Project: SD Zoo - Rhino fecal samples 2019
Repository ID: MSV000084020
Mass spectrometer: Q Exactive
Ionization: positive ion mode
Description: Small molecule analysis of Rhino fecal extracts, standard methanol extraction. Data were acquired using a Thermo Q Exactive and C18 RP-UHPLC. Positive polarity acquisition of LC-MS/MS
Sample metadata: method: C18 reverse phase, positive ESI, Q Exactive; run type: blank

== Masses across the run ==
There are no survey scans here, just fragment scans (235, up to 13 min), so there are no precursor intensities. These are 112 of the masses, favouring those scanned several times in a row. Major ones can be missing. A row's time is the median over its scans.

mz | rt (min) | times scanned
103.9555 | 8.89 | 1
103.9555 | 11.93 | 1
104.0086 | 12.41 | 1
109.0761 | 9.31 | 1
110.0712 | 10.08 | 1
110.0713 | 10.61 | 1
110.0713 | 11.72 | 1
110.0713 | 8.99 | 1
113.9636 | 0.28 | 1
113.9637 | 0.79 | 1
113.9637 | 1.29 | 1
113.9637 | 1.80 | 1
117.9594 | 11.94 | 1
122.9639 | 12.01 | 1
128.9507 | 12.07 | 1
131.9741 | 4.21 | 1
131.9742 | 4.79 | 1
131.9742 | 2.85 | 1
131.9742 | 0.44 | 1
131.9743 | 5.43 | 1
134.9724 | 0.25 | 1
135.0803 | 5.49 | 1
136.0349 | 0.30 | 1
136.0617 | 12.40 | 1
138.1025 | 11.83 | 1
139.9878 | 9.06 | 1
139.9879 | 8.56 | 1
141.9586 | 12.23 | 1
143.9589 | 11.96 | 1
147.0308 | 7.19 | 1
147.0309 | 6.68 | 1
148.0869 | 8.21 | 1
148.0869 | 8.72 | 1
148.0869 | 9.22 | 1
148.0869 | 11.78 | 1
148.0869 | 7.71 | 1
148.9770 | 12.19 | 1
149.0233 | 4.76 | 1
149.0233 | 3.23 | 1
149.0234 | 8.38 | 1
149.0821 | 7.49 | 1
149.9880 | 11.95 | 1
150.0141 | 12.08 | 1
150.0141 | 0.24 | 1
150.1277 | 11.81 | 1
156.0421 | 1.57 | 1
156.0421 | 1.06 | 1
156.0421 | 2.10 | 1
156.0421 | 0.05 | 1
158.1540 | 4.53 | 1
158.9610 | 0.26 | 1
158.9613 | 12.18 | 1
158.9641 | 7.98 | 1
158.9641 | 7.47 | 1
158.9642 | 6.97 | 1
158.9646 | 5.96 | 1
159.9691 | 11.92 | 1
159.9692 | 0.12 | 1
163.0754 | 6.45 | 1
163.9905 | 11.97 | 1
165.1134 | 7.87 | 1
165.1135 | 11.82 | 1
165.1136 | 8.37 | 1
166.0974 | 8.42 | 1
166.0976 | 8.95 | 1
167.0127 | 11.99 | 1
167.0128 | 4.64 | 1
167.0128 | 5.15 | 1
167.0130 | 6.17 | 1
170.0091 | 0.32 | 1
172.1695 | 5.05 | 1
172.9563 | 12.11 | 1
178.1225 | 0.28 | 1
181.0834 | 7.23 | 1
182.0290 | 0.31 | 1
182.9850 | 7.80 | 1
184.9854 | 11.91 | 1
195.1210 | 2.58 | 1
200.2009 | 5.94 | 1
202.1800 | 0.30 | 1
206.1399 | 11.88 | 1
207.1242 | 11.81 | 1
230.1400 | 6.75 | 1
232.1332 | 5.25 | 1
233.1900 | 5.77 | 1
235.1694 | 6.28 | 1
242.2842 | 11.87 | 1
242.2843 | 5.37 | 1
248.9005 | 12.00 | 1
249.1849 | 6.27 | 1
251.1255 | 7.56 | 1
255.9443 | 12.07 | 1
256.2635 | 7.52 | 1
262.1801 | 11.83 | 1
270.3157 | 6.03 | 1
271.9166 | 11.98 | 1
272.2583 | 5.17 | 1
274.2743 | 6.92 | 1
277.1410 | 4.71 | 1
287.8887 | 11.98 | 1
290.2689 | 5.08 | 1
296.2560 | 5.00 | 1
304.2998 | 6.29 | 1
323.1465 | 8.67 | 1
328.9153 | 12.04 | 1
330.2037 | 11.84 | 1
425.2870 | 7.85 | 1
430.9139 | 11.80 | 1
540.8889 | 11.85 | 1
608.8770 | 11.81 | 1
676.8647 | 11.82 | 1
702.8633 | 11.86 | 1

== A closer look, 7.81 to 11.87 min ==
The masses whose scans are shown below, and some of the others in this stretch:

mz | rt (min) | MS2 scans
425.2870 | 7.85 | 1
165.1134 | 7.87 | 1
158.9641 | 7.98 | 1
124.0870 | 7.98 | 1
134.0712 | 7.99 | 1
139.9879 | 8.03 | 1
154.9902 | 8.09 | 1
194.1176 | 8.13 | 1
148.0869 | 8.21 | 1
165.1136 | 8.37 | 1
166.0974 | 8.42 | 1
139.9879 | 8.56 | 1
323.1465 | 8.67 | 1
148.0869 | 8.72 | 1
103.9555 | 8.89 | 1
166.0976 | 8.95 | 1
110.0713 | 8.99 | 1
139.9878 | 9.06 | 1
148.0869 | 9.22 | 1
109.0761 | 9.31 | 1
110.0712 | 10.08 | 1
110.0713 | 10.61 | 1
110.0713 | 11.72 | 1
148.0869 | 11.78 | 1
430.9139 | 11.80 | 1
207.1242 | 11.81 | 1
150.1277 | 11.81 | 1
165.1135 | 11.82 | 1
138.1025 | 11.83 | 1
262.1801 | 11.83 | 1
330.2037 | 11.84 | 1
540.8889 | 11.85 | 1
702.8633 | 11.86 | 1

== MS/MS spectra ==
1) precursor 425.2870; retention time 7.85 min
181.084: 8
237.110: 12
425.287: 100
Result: Tentative composition C22H42NaO6+. A better scan would help confirm this.
Peaks:
  181.084 = C8H14NaO3+
  237.110 = C11H18NaO4+
  425.287 = C22H42NaO6+ precursor
Chance of each structure for C22H42O6 [M+Na]+:
  Span 40, CCCCCCCCCCCCCCCC(=O)OCC(O)C1OCC(O)C1O 20%
  other 80%

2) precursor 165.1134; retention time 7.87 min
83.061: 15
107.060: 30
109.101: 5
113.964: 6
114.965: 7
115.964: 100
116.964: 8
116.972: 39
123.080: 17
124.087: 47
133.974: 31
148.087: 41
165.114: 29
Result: Tentative composition C8H13N4+.

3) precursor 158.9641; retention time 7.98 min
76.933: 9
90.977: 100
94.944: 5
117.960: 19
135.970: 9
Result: Reads as salt cluster ion.

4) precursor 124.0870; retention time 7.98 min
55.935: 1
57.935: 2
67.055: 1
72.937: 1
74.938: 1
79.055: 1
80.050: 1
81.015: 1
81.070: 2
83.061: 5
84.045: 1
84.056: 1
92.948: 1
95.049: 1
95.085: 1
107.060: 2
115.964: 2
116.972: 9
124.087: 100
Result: Ion formula C6H10N3+; adduct and structure open.

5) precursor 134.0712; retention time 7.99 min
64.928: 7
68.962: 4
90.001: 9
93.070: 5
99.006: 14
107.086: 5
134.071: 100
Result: Tentative composition C7H8N3+.

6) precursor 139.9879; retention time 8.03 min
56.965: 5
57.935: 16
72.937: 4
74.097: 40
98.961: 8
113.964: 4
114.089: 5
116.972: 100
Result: Reads as inorganic or metal-containing ion.

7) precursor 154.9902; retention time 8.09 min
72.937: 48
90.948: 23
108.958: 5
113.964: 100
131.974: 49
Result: Reads as inorganic or metal-containing ion.

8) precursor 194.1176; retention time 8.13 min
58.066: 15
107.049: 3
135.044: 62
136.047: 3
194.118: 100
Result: [M]+ of C11H16NO2; best candidate, uncertain: (4-carboxyphenyl)methyl-trimethylazanium, C[N+](C)(C)Cc1ccc(C(=O)O)cc1.
Peaks:
  58.066 = C3H8N+
  107.049 = C7H7O+ (C4H9NO lost)
  135.044 = C8H7O2+ (C3H9N lost)
  194.118 = C11H16NO2+ precursor
Chance of each structure for C11H16NO2 [M]+:
  (4-carboxyphenyl)methyl-trimethylazanium, C[N+](C)(C)Cc1ccc(C(=O)O)cc1 58%
  (3-carboxyphenyl)methyl-trimethylazanium, C[N+](C)(C)Cc1cccc(C(=O)O)c1 6%
  other 36%

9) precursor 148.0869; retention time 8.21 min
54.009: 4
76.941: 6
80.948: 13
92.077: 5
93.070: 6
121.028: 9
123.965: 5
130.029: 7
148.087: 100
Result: Tentative composition C8H10N3+. A better scan would help confirm this.

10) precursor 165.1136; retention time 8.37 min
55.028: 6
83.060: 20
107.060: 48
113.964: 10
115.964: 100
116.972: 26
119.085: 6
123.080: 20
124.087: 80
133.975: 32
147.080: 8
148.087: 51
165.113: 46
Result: Tentative composition C8H13N4+.
Peaks:
  83.060 = C4H7N2+ (C4H6N2 lost)
  107.060 = C6H7N2+ (C2H6N2 lost)
  124.087 = C6H10N3+ (C2H3N lost)
  148.087 = C8H10N3+ (NH3 lost)
  165.113 = C8H13N4+ precursor

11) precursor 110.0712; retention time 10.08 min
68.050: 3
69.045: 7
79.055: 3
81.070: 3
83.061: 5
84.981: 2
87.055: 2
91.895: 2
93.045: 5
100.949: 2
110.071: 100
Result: Ion formula C5H8N3+; adduct and structure open.
Peaks:
  68.050 = C4H6N+ (CH2N2 lost)
  69.045 = C3H5N2+ (C2H3N lost)
  83.061 = C4H7N2+ (HCN lost)
  93.045 = C5H5N2+ (NH3 lost)
  110.071 = C5H8N3+ precursor

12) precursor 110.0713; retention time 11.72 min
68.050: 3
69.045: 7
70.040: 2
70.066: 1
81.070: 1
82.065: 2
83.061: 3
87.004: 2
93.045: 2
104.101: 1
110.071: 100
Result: Ion formula C5H8N3+; adduct and structure open.
Peaks:
  68.050 = C4H6N+ (CH2N2 lost)
  69.045 = C3H5N2+ (C2H3N lost)
  70.066 = C4H8N+ (CN2 lost)
  83.061 = C4H7N2+ (HCN lost)
  93.045 = C5H5N2+ (NH3 lost)
  110.071 = C5H8N3+ precursor

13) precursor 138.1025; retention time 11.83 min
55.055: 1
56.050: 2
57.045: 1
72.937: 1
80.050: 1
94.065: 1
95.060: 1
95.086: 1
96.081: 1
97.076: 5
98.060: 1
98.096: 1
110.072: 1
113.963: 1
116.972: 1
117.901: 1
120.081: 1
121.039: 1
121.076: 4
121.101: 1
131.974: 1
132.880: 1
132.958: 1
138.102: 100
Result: Ion formula C7H12N3+; adduct and structure open.
Peaks:
  55.055 = C4H7+ (C3H5N3 lost)
  56.050 = C3H6N+ (C4H6N2 lost)
  57.045 = C2H5N2+ (C5H7N lost)
  80.050 = C5H6N+ (C2H6N2 lost)
  94.065 = C6H8N+ (CH4N2 lost)
  95.060 = C5H7N2+ (C2H5N lost)
  96.081 = C6H10N+ (CH2N2 lost)
  97.076 = C5H9N2+ (C2H3N lost)
  98.096 = C6H12N+ (CN2 lost)
  110.072 = C5H8N3+ (C2H4 lost)
  121.076 = C7H9N2+ (NH3 lost)
  138.102 = C7H12N3+ precursor

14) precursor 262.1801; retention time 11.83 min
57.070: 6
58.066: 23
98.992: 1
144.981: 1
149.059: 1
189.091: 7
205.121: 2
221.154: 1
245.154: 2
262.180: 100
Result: Ion formula C16H24NO2+; adduct and structure open.
Peaks:
  57.070 = C4H9+
  58.066 = C3H8N+
  149.059 = C9H9O2+
  189.091 = C12H13O2+ (C4H11N lost)
  221.154 = C14H21O2+ (C2H3N lost)
  245.154 = C16H21O2+ (NH3 lost)
  262.180 = C16H24NO2+ precursor

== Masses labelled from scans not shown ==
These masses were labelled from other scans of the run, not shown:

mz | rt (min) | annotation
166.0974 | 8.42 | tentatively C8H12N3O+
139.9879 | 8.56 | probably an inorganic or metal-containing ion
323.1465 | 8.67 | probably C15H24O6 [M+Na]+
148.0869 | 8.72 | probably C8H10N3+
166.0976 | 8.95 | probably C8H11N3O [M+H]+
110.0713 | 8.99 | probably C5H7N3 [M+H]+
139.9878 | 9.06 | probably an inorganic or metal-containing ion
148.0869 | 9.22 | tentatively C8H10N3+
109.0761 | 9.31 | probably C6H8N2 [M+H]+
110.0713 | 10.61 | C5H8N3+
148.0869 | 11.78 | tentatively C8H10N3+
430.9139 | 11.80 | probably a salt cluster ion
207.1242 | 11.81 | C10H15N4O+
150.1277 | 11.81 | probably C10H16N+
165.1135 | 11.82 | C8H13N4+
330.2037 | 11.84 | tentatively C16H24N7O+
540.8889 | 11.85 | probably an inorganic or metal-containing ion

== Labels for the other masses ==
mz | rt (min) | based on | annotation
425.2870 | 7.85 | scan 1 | tentatively C22H42NaO6+
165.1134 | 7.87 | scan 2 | tentatively C8H13N4+
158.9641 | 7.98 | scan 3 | probably a salt cluster ion
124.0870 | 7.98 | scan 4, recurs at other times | probably C6H10N3+ (perhaps background, or a peak's tail)
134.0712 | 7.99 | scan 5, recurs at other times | tentatively C7H8N3+ (perhaps background, or a peak's tail)
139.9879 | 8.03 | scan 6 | probably an inorganic or metal-containing ion
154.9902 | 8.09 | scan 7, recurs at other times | probably an inorganic or metal-containing ion (perhaps background, or a peak's tail)
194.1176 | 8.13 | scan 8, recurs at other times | tentatively (4-carboxyphenyl)methyl-trimethylazanium, C11H16NO2 [M]+, usually a lab contaminant (perhaps background, or a peak's tail)
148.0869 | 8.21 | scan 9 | tentatively C8H10N3+
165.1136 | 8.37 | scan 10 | tentatively C8H13N4+
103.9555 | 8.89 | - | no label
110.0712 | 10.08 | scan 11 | C5H8N3+
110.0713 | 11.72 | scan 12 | C5H8N3+
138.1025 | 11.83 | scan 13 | C7H12N3+
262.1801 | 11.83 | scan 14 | C16H24NO2+
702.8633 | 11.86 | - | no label